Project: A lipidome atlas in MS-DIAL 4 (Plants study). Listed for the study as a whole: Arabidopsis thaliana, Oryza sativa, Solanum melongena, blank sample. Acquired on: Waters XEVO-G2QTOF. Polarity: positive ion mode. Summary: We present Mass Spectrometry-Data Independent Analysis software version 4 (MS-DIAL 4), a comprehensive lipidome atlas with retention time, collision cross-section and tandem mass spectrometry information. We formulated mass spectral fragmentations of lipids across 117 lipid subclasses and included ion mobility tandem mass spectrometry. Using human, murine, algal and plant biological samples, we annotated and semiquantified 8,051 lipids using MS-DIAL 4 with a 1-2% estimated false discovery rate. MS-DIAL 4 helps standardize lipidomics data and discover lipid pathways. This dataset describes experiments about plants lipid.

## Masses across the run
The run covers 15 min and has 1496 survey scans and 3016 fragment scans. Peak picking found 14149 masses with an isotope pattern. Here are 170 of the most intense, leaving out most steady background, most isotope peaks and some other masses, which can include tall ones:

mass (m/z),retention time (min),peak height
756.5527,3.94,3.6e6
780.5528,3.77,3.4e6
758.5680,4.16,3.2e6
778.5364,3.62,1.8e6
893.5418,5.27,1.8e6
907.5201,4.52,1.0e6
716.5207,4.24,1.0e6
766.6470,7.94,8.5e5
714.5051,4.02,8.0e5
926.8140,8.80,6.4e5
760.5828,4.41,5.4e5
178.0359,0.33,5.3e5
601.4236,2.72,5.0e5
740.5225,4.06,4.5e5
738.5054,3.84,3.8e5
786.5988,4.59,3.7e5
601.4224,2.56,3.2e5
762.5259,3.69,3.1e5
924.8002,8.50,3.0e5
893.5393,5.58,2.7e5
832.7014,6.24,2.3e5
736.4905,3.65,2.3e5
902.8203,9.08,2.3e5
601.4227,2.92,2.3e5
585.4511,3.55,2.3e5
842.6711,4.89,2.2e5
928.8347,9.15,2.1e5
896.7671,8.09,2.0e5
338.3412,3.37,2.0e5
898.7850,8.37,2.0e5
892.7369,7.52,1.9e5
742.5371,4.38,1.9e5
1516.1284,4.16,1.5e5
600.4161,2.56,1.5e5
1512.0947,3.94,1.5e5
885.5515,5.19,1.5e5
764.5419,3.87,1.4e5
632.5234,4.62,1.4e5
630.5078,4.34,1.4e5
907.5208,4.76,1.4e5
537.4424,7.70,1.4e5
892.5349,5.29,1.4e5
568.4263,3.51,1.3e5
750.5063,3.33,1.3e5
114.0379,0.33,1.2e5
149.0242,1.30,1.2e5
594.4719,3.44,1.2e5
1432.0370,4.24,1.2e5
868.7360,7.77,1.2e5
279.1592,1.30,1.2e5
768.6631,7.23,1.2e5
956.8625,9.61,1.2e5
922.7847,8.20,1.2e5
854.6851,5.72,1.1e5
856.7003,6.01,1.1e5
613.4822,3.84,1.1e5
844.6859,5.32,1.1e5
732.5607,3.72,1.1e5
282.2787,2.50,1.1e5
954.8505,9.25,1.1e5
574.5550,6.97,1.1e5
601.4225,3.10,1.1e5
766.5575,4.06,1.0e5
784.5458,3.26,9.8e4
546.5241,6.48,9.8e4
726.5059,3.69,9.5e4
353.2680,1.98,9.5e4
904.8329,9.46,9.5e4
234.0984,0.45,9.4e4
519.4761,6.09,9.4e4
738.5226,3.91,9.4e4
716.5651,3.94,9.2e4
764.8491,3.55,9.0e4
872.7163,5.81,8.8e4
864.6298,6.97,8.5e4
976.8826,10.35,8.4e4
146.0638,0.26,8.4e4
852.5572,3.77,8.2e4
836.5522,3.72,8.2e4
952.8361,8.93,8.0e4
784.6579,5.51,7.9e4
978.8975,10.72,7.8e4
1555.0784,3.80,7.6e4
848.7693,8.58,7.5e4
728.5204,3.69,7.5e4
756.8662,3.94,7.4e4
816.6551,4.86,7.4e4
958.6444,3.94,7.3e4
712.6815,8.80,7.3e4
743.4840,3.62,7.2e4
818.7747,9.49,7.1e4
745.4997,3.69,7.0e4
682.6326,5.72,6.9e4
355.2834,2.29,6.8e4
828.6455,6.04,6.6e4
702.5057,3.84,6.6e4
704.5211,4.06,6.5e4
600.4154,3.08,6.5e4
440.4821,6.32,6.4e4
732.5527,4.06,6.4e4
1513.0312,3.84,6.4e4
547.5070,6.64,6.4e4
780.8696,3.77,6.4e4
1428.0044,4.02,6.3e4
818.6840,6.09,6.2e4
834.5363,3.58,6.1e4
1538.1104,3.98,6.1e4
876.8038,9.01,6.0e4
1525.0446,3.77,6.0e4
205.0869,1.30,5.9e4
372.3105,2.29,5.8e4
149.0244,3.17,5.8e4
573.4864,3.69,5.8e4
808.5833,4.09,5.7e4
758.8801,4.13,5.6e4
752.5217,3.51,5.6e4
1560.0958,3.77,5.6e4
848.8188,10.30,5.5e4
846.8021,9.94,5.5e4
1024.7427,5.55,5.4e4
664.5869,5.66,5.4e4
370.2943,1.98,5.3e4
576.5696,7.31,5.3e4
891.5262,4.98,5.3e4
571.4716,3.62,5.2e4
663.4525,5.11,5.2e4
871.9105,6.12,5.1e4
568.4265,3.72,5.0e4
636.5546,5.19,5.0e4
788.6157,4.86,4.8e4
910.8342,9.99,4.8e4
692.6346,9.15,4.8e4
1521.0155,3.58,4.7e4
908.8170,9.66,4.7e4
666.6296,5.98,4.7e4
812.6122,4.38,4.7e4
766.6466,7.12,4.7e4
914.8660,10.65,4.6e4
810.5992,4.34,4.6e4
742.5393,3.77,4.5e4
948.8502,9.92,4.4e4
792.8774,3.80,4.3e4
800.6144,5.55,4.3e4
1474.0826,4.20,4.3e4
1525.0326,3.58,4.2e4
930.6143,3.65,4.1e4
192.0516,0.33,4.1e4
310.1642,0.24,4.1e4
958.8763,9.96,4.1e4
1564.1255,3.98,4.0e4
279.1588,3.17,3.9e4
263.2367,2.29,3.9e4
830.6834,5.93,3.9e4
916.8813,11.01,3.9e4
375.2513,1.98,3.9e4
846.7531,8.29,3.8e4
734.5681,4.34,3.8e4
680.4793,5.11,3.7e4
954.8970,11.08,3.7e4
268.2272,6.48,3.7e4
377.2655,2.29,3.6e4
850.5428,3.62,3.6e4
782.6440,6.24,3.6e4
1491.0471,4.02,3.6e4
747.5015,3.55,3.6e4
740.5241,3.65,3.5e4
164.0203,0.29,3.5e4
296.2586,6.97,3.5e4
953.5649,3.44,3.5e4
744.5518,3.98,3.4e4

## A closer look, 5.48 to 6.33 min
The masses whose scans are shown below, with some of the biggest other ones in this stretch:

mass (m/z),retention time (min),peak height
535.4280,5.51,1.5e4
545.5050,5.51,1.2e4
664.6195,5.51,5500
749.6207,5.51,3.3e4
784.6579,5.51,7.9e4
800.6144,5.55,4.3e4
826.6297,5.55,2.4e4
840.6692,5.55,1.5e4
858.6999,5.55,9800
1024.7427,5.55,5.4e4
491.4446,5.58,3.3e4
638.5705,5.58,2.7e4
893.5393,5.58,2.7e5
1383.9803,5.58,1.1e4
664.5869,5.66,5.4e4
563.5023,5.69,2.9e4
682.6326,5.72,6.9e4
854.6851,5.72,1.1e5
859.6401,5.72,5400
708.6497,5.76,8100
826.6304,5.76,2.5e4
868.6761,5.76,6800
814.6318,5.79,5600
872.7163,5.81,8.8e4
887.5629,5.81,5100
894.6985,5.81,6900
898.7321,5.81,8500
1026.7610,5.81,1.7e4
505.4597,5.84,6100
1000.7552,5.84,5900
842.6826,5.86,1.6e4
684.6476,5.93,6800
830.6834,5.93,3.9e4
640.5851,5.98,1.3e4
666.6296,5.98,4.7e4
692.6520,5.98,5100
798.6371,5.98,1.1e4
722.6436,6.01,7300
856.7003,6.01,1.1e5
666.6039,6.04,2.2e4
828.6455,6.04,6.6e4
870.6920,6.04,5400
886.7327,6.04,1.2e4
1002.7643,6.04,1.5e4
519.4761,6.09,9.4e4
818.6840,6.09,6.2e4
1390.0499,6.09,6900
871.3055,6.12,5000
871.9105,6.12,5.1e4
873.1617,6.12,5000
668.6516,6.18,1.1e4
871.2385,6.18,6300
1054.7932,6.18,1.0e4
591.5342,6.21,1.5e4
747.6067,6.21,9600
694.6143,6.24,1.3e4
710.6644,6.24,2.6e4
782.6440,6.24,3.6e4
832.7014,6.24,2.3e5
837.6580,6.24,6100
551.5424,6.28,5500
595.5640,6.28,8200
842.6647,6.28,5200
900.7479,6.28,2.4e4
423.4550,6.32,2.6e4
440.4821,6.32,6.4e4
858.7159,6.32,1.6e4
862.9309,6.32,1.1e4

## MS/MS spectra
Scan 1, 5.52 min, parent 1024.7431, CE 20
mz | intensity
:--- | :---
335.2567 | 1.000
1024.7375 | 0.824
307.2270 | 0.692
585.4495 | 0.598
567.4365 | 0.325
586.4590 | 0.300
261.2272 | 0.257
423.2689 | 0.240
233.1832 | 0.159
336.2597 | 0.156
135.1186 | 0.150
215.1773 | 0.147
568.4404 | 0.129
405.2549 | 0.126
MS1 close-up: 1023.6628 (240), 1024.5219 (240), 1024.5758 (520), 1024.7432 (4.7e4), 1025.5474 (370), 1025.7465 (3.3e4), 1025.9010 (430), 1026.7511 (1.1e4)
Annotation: No annotation.

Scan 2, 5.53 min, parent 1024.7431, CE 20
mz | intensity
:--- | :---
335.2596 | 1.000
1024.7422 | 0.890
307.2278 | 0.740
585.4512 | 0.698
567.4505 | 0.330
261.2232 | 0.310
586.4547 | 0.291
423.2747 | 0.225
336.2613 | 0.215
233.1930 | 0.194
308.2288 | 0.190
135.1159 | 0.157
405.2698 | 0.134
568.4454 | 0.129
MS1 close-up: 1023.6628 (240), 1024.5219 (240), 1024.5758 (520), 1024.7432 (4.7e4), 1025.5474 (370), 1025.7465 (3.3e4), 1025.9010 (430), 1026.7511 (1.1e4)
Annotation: Not annotated.

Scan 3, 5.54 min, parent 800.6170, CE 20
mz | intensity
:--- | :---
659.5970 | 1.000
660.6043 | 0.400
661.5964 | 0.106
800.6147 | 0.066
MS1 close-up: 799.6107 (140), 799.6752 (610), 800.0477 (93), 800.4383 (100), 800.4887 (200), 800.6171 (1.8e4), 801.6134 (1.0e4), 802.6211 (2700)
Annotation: Lipid: PE 40:2 (C45H86NO8P, [M+H]+).
Peaks: 659.5970: C43H79O4+; 660.6043: C39H83NO4P+; 800.6147: C45H87NO8P+ precursor

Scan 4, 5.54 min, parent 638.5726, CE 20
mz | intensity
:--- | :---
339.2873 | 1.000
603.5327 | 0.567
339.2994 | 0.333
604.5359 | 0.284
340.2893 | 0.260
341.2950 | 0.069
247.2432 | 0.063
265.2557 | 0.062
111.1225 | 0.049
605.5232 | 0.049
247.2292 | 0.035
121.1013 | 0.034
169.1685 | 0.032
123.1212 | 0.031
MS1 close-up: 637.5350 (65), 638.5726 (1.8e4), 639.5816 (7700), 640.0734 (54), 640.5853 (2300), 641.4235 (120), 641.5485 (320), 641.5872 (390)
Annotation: Composition C39H76NO5+; not identified further. This scan alone may not settle the call.

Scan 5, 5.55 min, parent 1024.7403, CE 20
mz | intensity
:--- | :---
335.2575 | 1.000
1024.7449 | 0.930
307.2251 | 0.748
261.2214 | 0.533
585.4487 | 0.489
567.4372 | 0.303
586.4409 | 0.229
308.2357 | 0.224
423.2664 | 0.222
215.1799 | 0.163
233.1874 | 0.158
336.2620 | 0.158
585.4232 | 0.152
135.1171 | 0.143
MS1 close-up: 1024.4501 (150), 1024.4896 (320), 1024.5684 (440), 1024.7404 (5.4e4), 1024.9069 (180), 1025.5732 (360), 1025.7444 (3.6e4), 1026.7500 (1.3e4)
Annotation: No confident match or formula.

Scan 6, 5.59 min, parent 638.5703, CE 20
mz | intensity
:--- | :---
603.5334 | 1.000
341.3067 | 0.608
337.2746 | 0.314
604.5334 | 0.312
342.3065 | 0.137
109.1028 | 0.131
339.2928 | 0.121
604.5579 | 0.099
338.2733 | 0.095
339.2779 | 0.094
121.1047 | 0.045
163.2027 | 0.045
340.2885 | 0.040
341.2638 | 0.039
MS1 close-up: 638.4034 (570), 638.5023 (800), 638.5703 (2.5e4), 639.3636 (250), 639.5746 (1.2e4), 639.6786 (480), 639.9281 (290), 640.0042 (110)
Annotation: Composition C39H76NO5+; not identified further. Likely class: Glycerolipids.
Peaks: 337.2746: C21H37O3+; 340.2885: C20H38NO3+; 341.3067: C21H41O3+; 603.5334: C39H71O4+; 604.5334: C38H70NO4+

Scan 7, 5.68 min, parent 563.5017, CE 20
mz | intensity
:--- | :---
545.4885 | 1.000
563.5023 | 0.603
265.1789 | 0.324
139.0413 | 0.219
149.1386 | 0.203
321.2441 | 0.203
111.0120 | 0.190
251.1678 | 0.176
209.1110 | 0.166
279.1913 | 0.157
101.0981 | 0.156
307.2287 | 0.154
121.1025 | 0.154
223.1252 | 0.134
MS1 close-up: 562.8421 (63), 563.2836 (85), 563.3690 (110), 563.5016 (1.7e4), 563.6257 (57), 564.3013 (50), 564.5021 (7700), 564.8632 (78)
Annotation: Tentative composition C36H67O4+. This scan alone may not settle the call.

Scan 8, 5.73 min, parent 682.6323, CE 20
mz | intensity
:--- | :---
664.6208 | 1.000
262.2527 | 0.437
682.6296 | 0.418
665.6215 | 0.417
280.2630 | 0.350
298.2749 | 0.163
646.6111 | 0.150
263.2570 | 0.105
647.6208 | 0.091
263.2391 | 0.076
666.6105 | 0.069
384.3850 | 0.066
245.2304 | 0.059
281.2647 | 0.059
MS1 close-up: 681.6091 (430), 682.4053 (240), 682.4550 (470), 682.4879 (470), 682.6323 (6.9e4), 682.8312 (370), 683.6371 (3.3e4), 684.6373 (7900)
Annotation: Composition C42H84NO5+; not identified further.

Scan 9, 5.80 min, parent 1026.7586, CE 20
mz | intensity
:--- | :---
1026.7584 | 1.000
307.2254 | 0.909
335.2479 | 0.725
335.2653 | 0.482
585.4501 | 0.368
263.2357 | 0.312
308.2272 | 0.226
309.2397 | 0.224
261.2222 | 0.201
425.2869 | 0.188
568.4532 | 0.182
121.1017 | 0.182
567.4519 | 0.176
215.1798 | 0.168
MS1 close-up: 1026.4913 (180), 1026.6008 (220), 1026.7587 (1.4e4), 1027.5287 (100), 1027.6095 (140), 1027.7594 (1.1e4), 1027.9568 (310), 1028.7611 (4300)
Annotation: Unknown.

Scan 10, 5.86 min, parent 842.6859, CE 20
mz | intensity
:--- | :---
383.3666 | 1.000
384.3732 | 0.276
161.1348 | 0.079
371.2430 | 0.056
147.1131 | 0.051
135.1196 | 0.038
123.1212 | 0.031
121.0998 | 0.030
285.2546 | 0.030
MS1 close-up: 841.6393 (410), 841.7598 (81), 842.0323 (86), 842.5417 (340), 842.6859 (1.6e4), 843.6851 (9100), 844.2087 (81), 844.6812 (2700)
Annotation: Tentatively CCCCCC=CCC=CCCCCCCCC(=O)OCC1OC(OC2CCC3(C)C(=CCC4C3CCC3(C)C(C(C)CCC(C)C(C)C)CCC43)C2)C(O)C(O)C1O or a related isomer (C52H88O7, [M+NH4]+). This scan alone may not settle the call.
Peaks: 371.2430: C20H35O6+; 383.3666: C28H47+
Candidates for C52H88O7 [M+NH4]+, with the chance of each: 0.18 CCCCCC=CCC=CCCCCCCCC(=O)OCC1OC(OC2CCC3(C)C(=CCC4C3CCC3(C)C(C(C)CCC(C)C(C)C)CCC43)C2)C(O)C(O)C1O; 0.07 CCCCCCCC=CCCCCCCCC(=O)OCC1OC(OC2CCC3(C)C(=CCC4C3CCC3(C)C(C(C)C=CC(CC)C(C)C)CCC43)C2)C(O)C(O)C1O; 0.06 CCCCCCCCC=CCCCCCCCC(=O)OCC1OC(OC2CCC3(C)C(=CCC4C3CCC3(C)C(C(C)C=CC(C)C(C)C)CCC43)C2)C(O)C(O)C1O; 0.69 something else

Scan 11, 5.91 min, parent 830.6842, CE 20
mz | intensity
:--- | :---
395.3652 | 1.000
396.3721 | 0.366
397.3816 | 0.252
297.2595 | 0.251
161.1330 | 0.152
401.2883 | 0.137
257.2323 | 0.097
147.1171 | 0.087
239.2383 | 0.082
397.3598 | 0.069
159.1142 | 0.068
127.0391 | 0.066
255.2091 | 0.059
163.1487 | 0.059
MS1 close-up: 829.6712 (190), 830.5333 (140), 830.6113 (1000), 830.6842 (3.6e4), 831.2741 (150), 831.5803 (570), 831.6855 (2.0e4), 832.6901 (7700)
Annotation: Composition C51H92NO7+; not identified further. This scan alone may not settle the call.

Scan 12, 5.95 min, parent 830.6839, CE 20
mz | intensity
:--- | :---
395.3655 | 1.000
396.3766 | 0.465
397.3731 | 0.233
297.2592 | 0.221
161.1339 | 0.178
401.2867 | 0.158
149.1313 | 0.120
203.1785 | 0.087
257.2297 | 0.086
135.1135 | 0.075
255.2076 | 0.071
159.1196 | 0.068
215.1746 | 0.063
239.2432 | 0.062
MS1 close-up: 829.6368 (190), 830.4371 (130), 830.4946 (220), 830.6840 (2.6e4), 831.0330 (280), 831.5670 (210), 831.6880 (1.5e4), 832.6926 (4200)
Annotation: Composition C51H92NO7+; not identified further. Likely class: Steroids and steroid derivatives. This scan alone may not settle the call.
Peaks: 161.1339: C12H17+; 297.2592: C22H33+; 396.3766: C29H48+•; 397.3731: C28H47N+•; 401.2867: C29H37O+

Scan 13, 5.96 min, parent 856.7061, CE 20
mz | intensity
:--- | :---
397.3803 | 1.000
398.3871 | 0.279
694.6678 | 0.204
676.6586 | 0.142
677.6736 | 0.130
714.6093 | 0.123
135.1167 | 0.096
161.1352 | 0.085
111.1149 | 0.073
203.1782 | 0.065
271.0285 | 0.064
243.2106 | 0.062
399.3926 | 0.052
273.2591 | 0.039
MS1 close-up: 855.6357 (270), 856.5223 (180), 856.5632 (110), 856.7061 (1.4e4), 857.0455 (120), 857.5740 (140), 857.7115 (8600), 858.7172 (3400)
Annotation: Composition C53H94NO7+; not identified further. This scan alone may not settle the call.

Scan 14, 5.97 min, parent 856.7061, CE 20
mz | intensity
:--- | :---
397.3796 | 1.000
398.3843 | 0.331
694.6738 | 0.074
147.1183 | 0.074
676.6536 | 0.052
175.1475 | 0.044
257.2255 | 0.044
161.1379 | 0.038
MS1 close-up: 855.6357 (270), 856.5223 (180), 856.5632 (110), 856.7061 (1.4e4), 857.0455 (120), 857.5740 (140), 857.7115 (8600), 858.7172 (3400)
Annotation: Tentative composition C53H94NO7+. This scan alone may not settle the call.

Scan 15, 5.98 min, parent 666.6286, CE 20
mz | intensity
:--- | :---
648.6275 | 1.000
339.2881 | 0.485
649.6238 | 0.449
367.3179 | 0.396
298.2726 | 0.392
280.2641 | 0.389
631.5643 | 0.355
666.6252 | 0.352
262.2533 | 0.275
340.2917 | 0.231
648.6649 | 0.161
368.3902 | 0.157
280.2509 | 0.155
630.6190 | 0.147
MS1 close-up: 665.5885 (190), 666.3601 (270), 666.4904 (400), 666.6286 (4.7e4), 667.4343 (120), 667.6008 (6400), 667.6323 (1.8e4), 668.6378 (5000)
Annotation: No confident match or formula.

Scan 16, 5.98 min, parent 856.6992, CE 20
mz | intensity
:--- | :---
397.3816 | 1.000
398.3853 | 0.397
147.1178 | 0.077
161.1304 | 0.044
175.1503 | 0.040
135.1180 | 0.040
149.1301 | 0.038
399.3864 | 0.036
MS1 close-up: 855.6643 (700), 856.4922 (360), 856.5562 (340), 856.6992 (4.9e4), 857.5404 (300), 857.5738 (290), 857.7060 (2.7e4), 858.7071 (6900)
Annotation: Tentative composition C53H94NO7+. This scan alone may not settle the call.

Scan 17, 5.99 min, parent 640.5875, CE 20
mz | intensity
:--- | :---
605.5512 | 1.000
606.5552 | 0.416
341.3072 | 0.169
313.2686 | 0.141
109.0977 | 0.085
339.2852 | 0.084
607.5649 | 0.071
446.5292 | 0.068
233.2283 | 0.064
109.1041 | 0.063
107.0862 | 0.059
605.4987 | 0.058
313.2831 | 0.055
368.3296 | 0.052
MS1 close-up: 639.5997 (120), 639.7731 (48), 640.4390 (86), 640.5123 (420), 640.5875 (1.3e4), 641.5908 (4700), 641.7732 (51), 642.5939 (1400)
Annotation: Likely formula C39H74O5 ([M+NH4]+, ion C39H78NO5+).
Peaks: 107.0862: C8H11+; 233.2283: C17H29+; 341.3072: C21H41O3+; 605.5512: C39H73O4+

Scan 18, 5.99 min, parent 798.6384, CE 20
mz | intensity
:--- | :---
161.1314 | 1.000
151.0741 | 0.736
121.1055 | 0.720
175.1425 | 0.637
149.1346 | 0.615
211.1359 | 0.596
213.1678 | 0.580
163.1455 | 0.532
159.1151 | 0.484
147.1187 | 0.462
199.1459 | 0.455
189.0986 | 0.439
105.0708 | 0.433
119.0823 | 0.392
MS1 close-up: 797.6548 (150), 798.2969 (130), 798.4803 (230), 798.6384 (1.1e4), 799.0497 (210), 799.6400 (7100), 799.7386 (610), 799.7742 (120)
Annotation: Small ions: 105.0708 C8H9+.

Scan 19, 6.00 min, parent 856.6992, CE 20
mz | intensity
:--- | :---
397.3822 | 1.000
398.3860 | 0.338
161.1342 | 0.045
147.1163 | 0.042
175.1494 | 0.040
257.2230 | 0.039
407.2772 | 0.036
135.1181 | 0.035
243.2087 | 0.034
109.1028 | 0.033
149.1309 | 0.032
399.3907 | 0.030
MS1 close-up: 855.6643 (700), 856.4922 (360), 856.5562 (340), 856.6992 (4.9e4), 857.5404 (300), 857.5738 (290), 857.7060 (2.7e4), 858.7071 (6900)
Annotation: Tentatively CCCCCC=CCC=CCCCCCCCC(=O)OCC1OC(OC2CCC3(C)C(=CCC4C3CCC3(C)C(C(C)CCC(CC)C(C)C)CCC43)C2)C(O)C(O)C1O or a related isomer (C53H90O7, [M+NH4]+). Likely class: Steroids and steroid derivatives.
Peaks: 161.1342: C12H17+; 175.1494: C13H19+; 397.3822: C29H49+

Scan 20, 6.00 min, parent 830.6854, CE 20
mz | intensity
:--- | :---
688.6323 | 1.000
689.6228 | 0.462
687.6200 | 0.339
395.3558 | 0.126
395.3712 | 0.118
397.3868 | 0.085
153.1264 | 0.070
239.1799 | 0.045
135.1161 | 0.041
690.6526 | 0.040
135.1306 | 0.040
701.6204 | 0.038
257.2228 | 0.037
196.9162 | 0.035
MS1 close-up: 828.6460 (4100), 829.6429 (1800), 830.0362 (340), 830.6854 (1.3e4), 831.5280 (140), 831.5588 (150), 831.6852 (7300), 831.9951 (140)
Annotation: Tentative composition C51H92NO7+.
Peaks: 239.1799: C18H23+; 395.3712: C29H47+; 397.3868: C29H49+; 689.6228: C48H81O2+

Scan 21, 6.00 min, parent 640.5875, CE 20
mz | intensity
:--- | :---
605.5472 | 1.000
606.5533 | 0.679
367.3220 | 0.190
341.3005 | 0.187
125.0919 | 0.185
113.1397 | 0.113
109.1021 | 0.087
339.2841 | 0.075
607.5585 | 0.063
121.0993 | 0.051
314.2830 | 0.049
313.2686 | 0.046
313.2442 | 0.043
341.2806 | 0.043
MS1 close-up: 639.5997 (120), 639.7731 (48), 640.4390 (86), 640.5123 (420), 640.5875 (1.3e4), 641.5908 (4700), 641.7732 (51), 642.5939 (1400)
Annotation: Composition C39H78NO5+; not identified further. This scan alone may not settle the call.

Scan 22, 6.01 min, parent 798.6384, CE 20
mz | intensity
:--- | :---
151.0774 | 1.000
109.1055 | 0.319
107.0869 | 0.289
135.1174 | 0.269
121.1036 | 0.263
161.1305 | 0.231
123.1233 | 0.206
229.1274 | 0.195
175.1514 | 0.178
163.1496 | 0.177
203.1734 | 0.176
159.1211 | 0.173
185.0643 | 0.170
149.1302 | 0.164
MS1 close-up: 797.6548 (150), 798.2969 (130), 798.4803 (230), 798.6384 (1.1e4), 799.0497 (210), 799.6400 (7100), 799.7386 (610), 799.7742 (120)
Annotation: Small ions: 163.1496 C12H19+, 107.0869 C8H11+.

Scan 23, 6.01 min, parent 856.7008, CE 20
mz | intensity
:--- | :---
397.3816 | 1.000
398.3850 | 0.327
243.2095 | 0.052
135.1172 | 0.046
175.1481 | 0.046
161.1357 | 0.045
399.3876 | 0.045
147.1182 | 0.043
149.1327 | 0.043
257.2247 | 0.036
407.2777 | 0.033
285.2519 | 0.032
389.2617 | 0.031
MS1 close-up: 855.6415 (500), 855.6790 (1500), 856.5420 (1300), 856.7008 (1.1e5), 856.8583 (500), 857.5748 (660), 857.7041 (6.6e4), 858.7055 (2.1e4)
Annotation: Tentative composition C53H94NO7+. This scan alone may not settle the call.

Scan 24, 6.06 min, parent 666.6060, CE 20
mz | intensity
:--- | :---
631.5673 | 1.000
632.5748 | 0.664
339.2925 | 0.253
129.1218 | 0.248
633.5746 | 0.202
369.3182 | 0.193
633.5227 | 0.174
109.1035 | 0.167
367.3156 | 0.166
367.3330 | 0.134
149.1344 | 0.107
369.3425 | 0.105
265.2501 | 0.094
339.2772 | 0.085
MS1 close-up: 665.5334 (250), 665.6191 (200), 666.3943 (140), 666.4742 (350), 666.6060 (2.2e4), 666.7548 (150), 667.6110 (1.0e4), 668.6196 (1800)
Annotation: Composition C41H80NO5+; not identified further. Likely class: Glycerolipids. This scan alone may not settle the call.
Peaks: 339.2925: C21H39O3+; 631.5673: C41H75O4+; 632.5748: C41H76O4+•; 633.5746: C40H75NO4+•

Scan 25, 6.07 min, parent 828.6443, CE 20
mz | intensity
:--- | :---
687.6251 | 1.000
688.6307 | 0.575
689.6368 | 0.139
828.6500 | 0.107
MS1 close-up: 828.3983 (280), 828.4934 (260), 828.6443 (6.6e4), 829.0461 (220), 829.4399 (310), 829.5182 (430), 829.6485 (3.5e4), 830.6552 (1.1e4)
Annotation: [M+H]+ of PE 42:2, C47H90NO8P (rule-based lipid annotation). Only the total of carbons and double bonds is known.

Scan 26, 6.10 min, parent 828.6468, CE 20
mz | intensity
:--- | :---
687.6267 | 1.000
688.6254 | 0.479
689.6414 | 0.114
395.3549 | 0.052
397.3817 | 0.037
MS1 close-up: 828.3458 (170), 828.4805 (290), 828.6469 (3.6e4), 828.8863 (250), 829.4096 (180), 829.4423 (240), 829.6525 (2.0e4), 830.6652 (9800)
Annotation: Lipid: PE 42:2 (C47H90NO8P, [M+H]+). Sum composition; the individual chains are not resolved.
Peaks: 395.3549: C25H47O3+; 688.6254: C44H82NO4+

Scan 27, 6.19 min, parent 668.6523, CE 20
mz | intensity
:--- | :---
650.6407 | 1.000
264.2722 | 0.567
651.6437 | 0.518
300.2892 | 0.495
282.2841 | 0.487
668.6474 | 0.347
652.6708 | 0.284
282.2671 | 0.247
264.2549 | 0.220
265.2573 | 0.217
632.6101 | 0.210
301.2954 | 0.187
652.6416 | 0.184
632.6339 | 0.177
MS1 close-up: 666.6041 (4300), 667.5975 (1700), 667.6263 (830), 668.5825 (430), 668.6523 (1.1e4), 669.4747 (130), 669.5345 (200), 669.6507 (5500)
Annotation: Tentative composition C42H86NO4+. This scan alone may not settle the call.

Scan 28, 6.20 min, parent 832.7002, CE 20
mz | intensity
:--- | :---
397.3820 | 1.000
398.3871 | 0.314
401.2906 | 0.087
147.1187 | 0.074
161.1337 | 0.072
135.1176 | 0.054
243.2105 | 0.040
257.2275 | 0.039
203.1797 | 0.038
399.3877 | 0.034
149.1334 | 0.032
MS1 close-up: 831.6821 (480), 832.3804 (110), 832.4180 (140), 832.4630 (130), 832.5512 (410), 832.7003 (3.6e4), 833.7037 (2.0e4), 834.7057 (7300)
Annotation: [M+NH4]+, C51H90O7, CC(C)C(CC)CCC(C)C1CCC2C3CC=C4CC(OC5OC(COC(=O)CCCCCCCCCCCCCCC)C(O)C(O)C5O)CCC4(C)C3CCC12C, Sitoindoside I [level 2] Chain isomers are possible. (Lipids and lipid-like molecules / Steroids and steroid derivatives).
Peaks: 149.1334: C11H17+; 161.1337: C12H17+; 203.1797: C15H23+; 243.2105: C18H27+; 257.2275: C19H29+; 397.3820: C29H49+; 401.2906: C22H41O6+

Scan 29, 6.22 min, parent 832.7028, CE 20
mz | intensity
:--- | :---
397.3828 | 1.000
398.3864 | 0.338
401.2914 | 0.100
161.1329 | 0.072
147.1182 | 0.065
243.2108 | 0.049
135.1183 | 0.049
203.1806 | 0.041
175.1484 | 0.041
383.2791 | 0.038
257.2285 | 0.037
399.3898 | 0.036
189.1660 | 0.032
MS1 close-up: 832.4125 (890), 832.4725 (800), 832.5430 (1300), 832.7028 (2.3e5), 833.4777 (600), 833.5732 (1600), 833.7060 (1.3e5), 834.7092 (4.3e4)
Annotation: [M+NH4]+ of Sitoindoside I (C51H90O7); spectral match. CCCCCCCCCCCCCCCC(=O)OCC1OC(OC2CCC3(C)C(=CCC4C3CCC3(C)C(C(C)CCC(CC)C(C)C)CCC43)C2)C(O)C(O)C1O The spectrum does not place double bonds or branches.
Peaks: 147.1182: C11H15+; 161.1329: C12H17+; 175.1484: C13H19+; 203.1806: C15H23+; 243.2108: C18H27+; 257.2285: C19H29+; 383.2791: C22H39O5+; 397.3828: C29H49+; 401.2914: C22H41O6+

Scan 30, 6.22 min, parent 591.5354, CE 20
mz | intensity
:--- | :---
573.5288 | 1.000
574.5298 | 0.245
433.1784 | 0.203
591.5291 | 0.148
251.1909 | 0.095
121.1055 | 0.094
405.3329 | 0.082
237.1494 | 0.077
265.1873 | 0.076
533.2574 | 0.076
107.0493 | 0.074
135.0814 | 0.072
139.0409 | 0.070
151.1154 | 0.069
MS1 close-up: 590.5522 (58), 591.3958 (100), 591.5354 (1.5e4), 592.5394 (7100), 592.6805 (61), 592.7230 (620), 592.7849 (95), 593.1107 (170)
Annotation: Tentative composition C38H71O4+.
Peaks: 107.0493: C7H7O+; 135.0814: C9H11O+; 237.1494: C14H21O3+; 573.5288: C38H69O3+

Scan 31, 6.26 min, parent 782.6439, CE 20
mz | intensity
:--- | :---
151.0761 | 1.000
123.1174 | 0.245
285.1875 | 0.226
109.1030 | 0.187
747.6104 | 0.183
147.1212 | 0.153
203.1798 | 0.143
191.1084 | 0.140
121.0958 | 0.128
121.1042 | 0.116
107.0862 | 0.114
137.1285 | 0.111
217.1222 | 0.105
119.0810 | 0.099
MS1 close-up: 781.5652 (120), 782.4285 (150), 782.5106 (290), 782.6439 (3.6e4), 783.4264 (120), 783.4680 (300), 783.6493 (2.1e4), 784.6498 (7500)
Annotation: Neutral losses: H2O + NH3 to 747.6104. Small ions: 123.1174 C9H15+, 119.0810 C4H11N2O2+, 107.0862 C8H11+.

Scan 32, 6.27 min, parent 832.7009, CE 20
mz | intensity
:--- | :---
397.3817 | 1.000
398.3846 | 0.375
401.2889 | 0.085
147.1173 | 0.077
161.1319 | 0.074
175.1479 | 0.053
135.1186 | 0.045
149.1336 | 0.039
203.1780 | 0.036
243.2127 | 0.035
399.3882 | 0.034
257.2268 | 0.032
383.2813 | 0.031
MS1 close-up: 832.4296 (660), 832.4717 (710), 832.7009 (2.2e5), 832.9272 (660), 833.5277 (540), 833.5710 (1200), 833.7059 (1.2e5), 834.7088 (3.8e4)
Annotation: Sitoindoside I, C51H90O7, [M+NH4]+, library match (level 2). SMILES C(CC(C)C1CCC2C3CC=C4CC(OC5OC(COC(=O)CCCCCCCCCCCCCCC)C(O)C(O)C5O)CCC4(C)C3CCC12C)C(CC)C(C)C The spectrum does not place double bonds or branches. Belongs to Steroids and steroid derivatives.
Peaks: 147.1173: C11H15+; 149.1336: C11H17+; 175.1479: C13H19+; 243.2127: C18H27+; 257.2268: C19H29+; 383.2813: C22H39O5+; 397.3817: C29H49+; 401.2889: C22H41O6+

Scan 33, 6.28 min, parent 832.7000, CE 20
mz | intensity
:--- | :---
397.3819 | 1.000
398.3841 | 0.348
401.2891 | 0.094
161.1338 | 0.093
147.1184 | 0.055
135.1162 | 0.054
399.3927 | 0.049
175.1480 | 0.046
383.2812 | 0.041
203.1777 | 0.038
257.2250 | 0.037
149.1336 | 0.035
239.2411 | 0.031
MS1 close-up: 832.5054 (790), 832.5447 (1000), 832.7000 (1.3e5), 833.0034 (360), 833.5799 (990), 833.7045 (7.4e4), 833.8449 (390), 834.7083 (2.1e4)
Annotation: Neutral formula C51H90O7 ([M+NH4]+); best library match Sitoindoside I, SMILES CCCCCCCCCCCCCCCC(=O)OCC1OC(OC2CCC3(C)C(=CCC4C3CCC3(C)C(C(C)CCC(CC)C(C)C)CCC43)C2)C(O)C(O)C1O. Branching and double-bond position are not determined by this spectrum. Class: Lipids and lipid-like molecules > Steroids and steroid derivatives.
Peaks: 147.1184: C11H15+; 149.1336: C11H17+; 161.1338: C12H17+; 175.1480: C13H19+; 383.2812: C22H39O5+; 397.3819: C29H49+; 401.2891: C22H41O6+

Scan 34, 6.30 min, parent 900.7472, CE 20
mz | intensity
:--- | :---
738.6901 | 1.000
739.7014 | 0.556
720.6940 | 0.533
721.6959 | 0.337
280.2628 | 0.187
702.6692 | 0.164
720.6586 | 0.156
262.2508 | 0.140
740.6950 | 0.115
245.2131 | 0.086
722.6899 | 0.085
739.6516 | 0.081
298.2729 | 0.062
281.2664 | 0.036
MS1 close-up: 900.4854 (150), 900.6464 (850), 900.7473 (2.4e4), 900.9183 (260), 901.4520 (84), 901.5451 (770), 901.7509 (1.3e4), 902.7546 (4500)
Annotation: Likely the lipid HexCer 46:1;O4 (C52H101NO10, [M+H]+).
Peaks: 245.2131: C14H29O3+; 280.2628: C18H34NO+; 702.6692: C50H86O+•; 720.6940: C46H90NO4+; 738.6901: C50H90O3+•; 739.6516: C45H87O7+; 739.7014: C50H91O3+

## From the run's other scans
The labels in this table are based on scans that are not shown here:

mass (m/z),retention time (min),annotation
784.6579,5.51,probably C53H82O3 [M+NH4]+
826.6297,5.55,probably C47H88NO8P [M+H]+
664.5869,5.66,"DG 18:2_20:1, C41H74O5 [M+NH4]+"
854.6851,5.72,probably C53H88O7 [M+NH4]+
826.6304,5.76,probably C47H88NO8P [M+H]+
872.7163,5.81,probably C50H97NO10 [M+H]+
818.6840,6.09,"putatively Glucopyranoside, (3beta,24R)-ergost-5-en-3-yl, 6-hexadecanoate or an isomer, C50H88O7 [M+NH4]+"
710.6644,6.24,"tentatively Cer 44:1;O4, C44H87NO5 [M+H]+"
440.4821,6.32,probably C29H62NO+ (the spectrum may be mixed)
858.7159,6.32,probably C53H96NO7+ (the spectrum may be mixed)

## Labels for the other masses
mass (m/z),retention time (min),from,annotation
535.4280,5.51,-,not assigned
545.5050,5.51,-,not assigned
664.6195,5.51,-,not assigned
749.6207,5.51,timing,probably [M+H-H2O]+ of the molecule that gives 784.6579 (C53H82O3)
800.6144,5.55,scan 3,"PE 40:2, C45H86NO8P [M+H]+"
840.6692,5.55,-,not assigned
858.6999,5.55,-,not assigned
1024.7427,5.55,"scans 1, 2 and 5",not assigned
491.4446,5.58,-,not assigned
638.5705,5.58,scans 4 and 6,probably C39H76NO5+
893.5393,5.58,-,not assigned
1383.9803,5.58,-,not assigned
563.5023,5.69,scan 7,tentatively C36H67O4+
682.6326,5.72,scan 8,probably C42H84NO5+
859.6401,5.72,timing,probably [M+Na]+ of the molecule that gives 854.6851 (C53H88O7)
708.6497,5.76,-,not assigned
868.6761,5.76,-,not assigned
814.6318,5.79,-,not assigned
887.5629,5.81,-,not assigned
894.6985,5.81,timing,probably [M+Na]+ of the molecule that gives 872.7163 (C50H97NO10)
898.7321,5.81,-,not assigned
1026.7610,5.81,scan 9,not assigned
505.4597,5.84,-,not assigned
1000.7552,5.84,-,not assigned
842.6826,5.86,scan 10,"tentatively CCCCCC=CCC=CCCCCCCCC(=O)OCC1OC(OC2CCC3(C)C(=CCC4C3CCC3(C)C(C(C)CCC(C)C(C)C)CCC43)C2)C(O)C(O)C1O or an isomer, C52H88O7 [M+NH4]+"
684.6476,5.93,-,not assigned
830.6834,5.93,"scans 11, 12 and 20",probably C51H92NO7+
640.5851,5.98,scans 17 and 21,probably C39H74O5 [M+NH4]+
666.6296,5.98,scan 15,not assigned
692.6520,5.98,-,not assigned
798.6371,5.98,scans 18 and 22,not assigned
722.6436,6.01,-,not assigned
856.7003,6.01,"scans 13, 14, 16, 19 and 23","tentatively CCCCCC=CCC=CCCCCCCCC(=O)OCC1OC(OC2CCC3(C)C(=CCC4C3CCC3(C)C(C(C)CCC(CC)C(C)C)CCC43)C2)C(O)C(O)C1O or an isomer, C53H90O7 [M+NH4]+"
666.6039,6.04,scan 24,probably C41H80NO5+
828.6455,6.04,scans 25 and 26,"PE 42:2, C47H90NO8P [M+H]+"
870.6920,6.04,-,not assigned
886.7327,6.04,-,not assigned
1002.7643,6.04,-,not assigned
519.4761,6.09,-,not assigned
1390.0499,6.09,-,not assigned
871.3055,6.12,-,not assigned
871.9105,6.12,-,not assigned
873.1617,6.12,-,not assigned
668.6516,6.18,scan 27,tentatively C42H86NO4+
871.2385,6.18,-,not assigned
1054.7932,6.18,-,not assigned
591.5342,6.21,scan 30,tentatively C38H71O4+
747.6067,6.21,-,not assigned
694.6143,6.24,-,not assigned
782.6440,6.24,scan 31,not assigned
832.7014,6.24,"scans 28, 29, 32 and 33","putatively Sitoindoside I or an isomer, C51H90O7 [M+NH4]+"
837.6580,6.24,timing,probably [M+Na]+ of the molecule that gives 832.7014 (putatively Sitoindoside I or an isomer)
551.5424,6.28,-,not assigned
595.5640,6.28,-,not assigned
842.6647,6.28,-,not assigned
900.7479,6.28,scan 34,"likely HexCer 46:1;O4, C52H101NO10 [M+H]+"
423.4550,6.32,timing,probably [M+H]+ of the molecule that gives 440.4821 (C29H58O)
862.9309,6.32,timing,probably [2M+NH4]+ of the molecule that gives 440.4821 (C29H58O)

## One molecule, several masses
- At 5.51 min, 2 masses probably come from one molecule, C53H82O3: 784.6579 [M+NH4]+ and 749.6207 [M+H-H2O]+.
- At 5.72 min, 2 masses probably come from one molecule, C53H88O7: 854.6851 [M+NH4]+ and 859.6401 [M+Na]+.
- At 5.81 min, 2 masses probably come from one molecule, C50H97NO10: 872.7163 [M+H]+ and 894.6985 [M+Na]+.
- At 6.24 min, 2 masses probably come from one molecule, putatively Sitoindoside I or an isomer (C51H90O7): 832.7014 [M+NH4]+ and 837.6580 [M+Na]+.
- At 6.32 min, 3 masses probably come from one molecule, C29H58O: 440.4821 [M+NH4]+, 423.4550 [M+H]+ and 862.9309 [2M+NH4]+.